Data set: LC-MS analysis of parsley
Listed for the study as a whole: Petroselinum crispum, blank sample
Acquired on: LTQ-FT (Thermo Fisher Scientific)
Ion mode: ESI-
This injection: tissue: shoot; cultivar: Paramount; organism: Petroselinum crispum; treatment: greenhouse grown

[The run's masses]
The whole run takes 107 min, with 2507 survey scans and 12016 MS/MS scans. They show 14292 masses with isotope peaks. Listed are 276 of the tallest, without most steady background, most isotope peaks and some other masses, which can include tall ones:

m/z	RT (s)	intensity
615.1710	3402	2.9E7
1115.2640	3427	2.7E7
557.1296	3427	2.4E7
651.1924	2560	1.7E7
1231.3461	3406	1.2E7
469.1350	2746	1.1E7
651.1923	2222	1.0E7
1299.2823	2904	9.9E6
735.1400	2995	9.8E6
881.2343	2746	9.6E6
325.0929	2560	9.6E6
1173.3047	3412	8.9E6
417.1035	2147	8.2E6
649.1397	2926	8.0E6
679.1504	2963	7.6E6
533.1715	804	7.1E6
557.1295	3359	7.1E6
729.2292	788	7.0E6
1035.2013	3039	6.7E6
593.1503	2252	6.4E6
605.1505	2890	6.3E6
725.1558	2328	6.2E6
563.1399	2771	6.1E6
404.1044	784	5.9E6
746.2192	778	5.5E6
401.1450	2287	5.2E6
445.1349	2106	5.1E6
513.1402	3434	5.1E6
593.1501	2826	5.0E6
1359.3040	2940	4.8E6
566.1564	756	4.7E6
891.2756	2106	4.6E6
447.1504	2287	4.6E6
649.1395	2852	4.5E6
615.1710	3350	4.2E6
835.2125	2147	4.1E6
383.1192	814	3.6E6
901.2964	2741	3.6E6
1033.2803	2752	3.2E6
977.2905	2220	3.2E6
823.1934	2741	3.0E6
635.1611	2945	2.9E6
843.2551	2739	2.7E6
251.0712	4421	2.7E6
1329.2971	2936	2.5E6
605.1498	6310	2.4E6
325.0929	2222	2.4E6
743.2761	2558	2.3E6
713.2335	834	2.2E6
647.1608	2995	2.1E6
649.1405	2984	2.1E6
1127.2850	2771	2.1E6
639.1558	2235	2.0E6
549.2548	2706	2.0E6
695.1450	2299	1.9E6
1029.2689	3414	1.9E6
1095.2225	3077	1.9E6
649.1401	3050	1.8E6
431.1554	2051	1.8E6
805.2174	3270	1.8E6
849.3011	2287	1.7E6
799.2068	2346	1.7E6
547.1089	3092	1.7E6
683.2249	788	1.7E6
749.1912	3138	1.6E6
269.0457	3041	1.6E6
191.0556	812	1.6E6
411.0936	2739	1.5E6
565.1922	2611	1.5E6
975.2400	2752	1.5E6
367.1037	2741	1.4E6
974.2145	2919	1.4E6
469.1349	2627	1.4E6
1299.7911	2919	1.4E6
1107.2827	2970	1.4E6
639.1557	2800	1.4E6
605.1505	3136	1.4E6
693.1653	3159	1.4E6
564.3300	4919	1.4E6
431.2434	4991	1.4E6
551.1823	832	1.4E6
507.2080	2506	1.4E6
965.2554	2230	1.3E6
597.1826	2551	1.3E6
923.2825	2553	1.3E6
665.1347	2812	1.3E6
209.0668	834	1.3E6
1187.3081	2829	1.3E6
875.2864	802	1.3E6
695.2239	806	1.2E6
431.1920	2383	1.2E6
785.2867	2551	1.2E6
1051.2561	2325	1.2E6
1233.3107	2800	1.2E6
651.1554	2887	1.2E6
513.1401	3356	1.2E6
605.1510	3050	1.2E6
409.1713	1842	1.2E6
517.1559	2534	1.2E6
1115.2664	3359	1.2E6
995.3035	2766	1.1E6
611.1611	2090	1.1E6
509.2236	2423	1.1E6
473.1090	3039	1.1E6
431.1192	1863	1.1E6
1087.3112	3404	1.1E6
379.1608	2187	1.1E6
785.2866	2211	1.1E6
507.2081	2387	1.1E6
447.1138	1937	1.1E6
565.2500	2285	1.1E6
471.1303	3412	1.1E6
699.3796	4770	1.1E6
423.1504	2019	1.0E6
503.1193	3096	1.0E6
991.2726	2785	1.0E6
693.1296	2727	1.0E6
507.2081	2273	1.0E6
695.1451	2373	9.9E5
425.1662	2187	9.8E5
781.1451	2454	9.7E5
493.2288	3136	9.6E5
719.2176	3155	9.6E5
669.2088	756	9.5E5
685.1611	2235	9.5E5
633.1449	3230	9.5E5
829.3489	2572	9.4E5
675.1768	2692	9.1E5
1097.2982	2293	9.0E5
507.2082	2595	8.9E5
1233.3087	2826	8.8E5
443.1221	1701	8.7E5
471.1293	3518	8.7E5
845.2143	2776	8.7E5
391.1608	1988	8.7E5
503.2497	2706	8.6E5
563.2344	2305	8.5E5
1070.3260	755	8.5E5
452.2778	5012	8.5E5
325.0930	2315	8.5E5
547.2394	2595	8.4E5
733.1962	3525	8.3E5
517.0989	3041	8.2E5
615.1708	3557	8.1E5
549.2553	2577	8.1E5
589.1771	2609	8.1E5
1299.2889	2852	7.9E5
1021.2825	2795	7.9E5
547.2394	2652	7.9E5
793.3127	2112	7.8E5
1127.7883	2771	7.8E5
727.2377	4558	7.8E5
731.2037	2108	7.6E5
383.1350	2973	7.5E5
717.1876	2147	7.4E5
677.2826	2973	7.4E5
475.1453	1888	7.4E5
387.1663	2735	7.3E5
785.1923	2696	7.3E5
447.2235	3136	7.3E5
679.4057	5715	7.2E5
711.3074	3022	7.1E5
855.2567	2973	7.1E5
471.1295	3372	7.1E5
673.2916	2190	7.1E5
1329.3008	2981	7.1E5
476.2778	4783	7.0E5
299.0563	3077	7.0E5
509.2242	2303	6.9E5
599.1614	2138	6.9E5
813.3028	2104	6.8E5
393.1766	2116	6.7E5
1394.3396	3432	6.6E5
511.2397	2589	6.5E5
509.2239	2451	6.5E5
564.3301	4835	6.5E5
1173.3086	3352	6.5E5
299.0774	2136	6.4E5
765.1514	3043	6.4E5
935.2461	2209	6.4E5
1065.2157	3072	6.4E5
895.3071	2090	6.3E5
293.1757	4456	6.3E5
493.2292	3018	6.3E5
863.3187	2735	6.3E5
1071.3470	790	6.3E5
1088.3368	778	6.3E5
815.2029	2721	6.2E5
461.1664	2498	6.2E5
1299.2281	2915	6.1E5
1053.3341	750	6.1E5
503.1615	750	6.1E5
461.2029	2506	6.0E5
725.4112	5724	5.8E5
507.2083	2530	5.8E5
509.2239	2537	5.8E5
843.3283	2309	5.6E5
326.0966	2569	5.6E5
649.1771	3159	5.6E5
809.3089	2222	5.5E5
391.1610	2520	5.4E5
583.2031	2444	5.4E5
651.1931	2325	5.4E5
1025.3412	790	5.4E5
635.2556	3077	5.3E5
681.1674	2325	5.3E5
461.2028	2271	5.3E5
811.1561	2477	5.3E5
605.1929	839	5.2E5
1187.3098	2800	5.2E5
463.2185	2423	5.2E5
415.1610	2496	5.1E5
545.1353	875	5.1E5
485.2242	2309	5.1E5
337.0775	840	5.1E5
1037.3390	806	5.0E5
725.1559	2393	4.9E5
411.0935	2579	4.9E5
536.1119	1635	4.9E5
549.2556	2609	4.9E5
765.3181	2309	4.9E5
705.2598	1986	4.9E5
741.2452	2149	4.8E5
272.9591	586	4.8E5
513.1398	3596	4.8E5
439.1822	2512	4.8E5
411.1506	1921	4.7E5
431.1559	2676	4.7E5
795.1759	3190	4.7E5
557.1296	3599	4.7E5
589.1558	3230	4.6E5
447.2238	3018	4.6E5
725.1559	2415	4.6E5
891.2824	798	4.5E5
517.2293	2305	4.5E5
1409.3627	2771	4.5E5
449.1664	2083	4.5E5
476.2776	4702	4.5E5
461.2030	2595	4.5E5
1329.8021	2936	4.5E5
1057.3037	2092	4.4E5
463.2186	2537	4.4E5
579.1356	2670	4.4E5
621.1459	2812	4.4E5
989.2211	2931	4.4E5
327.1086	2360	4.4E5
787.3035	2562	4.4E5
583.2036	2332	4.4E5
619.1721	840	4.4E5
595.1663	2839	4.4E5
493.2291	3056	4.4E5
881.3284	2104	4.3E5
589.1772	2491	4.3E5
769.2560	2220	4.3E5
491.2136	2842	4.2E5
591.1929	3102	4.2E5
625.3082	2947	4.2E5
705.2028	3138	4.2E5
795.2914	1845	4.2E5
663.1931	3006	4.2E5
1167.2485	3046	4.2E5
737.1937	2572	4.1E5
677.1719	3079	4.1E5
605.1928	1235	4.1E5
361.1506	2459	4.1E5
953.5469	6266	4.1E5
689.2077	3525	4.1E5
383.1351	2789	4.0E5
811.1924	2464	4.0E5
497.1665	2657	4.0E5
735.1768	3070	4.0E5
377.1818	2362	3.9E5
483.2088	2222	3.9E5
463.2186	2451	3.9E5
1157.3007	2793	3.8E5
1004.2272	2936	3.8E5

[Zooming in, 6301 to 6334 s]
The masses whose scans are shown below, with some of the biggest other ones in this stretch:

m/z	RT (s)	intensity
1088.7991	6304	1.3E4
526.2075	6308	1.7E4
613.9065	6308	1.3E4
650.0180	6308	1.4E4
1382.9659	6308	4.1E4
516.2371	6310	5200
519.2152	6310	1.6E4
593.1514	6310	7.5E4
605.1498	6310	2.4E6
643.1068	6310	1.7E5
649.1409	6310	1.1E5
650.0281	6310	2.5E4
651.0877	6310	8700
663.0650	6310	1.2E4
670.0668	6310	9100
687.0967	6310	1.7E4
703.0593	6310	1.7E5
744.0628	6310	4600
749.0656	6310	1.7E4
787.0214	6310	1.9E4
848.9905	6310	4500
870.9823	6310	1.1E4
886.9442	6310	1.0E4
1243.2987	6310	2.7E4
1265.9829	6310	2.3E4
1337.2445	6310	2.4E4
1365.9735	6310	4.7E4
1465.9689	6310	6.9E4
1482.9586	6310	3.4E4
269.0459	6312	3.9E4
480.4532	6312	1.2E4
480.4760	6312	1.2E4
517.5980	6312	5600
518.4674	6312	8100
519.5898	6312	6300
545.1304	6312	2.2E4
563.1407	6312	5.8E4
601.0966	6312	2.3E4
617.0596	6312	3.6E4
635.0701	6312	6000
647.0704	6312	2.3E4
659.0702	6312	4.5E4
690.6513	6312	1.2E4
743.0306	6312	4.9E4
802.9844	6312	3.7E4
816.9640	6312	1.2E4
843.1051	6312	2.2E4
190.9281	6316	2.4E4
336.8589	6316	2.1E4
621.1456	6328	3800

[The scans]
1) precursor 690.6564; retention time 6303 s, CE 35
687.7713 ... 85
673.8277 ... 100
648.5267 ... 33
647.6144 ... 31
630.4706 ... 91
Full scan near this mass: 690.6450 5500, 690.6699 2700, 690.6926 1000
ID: Reads as inorganic or metal-containing ion. Confidence 0.65.

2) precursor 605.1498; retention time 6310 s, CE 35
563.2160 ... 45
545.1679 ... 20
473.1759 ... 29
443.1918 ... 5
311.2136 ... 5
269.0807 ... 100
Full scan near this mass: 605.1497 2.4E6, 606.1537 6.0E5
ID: Ion formula probably C28H29O15-. A better scan would help confirm this.

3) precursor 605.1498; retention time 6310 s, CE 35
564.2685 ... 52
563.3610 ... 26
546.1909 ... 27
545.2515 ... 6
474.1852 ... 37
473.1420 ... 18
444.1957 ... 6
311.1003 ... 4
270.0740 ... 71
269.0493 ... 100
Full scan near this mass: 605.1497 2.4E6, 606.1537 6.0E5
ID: Ion formula probably C28H29O15-. A better scan would help confirm this.

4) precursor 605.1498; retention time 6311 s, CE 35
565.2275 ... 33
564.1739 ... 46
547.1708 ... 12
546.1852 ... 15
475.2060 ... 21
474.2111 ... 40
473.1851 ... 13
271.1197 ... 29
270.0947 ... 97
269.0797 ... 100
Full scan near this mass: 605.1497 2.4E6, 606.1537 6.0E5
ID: Ion formula probably C28H29O15-. A better scan would help confirm this.

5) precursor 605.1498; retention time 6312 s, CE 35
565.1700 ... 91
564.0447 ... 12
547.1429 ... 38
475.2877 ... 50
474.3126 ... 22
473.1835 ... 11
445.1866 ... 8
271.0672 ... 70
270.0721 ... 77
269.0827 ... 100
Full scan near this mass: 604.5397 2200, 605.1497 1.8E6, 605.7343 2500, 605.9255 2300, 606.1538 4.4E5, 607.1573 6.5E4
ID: Ion formula probably C28H29O15-. A better scan would help confirm this.

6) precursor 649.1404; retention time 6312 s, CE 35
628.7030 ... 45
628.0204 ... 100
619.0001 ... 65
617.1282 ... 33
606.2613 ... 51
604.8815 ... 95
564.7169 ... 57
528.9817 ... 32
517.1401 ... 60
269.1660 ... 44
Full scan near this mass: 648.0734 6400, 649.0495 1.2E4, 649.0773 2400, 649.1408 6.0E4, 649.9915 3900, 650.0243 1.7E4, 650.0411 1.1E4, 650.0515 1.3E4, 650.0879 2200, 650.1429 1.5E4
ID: Ion formula probably C29H29O17-. Much of the strong signal is not assigned to this ion.

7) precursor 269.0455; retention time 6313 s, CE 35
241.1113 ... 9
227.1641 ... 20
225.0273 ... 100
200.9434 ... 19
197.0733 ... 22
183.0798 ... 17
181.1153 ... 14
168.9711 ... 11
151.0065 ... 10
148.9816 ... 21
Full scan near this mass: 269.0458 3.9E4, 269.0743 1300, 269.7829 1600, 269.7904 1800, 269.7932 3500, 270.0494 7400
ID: Ion formula probably C15H9O5-. Much of the strong signal is not assigned to this ion.

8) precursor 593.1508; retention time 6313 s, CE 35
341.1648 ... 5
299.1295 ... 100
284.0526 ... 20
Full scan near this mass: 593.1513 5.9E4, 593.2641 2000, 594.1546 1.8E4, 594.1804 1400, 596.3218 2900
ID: [M-H]- of C27H30O15; a weak lead is kaempferol-3-O-rutinoside, CC1OC(OCC2OC(Oc3c(-c4ccc(O)cc4)oc4cc(O)cc(O)c4c3=O)C(O)C(O)C2O)C(O)C(O)C1O or something close to it. A better scan would help confirm this. Confidence 0.53.

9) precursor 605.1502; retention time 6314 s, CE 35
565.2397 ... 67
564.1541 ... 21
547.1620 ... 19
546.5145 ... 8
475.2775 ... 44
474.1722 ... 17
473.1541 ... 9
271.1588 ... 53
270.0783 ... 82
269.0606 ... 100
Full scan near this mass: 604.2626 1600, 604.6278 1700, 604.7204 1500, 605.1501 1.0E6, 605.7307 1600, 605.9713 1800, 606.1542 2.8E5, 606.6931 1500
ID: Ion formula probably C28H29O15-. A better scan would help confirm this. Much of the strong signal is not assigned to this ion.

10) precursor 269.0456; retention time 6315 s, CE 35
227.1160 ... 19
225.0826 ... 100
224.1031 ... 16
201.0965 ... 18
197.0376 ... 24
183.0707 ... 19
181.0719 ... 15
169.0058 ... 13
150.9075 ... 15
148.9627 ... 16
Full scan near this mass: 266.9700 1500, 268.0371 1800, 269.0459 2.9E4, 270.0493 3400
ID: Ion formula probably C15H9O5-. A better scan would help confirm this. Much of the strong signal is not assigned to this ion.

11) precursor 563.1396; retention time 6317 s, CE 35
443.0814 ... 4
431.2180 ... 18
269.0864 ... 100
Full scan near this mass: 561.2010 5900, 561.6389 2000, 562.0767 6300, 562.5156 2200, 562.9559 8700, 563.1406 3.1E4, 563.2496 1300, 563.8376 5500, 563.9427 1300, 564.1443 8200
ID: Ion formula probably C26H27O14-.

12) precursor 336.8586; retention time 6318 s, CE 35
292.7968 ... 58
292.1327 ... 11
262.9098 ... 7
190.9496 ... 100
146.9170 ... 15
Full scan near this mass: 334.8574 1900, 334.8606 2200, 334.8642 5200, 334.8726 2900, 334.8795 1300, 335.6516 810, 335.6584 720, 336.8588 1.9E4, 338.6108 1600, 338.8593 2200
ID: Reads as inorganic or metal-containing ion. Confidence 0.65.

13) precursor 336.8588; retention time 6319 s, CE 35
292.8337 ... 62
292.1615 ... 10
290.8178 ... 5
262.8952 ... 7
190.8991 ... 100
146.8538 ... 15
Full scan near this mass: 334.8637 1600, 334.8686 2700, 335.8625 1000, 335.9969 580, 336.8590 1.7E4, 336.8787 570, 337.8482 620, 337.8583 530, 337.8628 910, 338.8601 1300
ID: Reads as inorganic or metal-containing ion. Confidence 0.65.

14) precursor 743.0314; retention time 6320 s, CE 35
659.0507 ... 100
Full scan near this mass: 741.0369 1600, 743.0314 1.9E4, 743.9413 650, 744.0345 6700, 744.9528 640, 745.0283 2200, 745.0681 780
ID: Candidate ion formulas, none certain: C24H24O25P- 0.34. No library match.

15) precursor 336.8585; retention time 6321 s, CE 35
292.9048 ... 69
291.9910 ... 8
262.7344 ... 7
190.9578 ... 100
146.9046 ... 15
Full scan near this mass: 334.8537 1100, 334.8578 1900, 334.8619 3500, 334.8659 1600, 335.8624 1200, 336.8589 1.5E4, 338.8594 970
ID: Reads as inorganic or metal-containing ion. Confidence 0.65.

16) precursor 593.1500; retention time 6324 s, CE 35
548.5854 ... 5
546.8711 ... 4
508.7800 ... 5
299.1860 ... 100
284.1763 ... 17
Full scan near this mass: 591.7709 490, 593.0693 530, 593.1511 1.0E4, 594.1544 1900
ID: Ion formula probably C27H29O15-. A better scan would help confirm this.

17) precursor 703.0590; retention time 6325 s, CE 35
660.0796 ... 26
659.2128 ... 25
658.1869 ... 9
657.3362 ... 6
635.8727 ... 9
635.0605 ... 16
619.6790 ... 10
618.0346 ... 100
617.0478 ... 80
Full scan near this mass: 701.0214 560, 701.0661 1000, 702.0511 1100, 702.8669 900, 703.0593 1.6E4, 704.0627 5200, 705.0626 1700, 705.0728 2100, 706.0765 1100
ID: Candidate ion formulas, none certain: C19H22F3N2O23- 0.99. The first would be C19H23F3N2O23 as [M-H]-. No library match.

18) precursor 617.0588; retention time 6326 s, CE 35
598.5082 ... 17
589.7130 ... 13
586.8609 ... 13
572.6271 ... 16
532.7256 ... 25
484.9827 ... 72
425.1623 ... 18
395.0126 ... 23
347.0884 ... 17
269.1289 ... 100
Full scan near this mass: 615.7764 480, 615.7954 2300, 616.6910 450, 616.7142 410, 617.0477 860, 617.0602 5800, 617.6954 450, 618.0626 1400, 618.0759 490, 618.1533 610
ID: Candidate ion formulas, none certain: C18H21N2O22- 0.39. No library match.

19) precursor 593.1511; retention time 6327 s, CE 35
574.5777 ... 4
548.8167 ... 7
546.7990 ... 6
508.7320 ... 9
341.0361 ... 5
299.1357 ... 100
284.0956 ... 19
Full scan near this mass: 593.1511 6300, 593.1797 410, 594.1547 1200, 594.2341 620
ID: Ion formula probably C27H29O15-.

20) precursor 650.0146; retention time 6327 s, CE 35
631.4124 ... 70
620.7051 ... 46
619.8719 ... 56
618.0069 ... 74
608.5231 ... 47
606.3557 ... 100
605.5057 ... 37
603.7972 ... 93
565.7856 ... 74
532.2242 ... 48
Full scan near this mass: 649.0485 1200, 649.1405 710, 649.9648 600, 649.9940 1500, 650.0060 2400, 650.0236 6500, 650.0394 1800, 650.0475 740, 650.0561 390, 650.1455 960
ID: Reads as inorganic or metal-containing ion. Confidence 0.65.

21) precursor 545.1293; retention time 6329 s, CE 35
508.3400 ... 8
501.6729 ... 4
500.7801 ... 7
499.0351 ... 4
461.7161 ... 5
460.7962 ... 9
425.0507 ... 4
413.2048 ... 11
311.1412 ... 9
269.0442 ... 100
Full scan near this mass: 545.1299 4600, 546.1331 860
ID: Ion formula probably C26H25O13-.

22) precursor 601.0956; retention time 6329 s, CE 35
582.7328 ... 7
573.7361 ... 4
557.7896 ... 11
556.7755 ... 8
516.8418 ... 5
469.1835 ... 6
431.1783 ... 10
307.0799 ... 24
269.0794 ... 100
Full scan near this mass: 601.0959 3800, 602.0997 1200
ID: Candidate ion formulas, none certain: C17H31O19P2- 0.18. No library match.

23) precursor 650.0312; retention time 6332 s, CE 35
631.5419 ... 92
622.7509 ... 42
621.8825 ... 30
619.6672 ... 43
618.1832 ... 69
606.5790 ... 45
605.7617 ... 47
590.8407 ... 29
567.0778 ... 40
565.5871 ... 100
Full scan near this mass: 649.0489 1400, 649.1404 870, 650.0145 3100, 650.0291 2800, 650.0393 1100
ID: Reads as inorganic or metal-containing ion. Confidence 0.65. The spectrum may be mixed.

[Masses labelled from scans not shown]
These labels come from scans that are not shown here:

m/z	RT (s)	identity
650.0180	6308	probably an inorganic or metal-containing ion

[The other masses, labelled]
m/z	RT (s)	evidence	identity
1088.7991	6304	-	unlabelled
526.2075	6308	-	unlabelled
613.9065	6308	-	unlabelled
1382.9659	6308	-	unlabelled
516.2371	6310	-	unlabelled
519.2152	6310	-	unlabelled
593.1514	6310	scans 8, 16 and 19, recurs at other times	tentatively kaempferol-3-O-rutinoside or an isomer, C27H30O15 [M-H]- (perhaps background, or a peak's tail)
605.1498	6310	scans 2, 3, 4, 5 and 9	tentatively C28H29O15-
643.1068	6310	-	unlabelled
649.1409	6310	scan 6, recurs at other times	tentatively C29H29O17- (the spectrum may be mixed) (perhaps background, or a peak's tail)
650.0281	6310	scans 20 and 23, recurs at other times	probably an inorganic or metal-containing ion (perhaps background, or a peak's tail)
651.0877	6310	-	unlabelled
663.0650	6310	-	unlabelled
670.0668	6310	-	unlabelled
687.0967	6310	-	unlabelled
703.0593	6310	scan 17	unlabelled
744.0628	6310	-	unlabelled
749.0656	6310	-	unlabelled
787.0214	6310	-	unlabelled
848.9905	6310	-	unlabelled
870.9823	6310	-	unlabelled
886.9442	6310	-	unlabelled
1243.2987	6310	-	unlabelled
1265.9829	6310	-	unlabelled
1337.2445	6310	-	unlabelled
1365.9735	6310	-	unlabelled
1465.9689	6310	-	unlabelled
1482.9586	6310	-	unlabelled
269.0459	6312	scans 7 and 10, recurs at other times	tentatively C15H9O5- (the spectrum may be mixed) (perhaps background, or a peak's tail)
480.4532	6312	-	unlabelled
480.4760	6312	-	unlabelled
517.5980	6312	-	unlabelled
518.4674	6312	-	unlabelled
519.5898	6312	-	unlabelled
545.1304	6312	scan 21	tentatively C26H25O13-
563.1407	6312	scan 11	tentatively C26H27O14-
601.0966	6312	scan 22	unlabelled
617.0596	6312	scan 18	unlabelled
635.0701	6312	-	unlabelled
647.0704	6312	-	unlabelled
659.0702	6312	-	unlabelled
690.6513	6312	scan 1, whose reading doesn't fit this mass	unlabelled
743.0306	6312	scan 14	unlabelled
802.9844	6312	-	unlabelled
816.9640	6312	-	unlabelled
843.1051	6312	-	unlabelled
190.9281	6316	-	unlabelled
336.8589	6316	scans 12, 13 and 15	probably an inorganic or metal-containing ion
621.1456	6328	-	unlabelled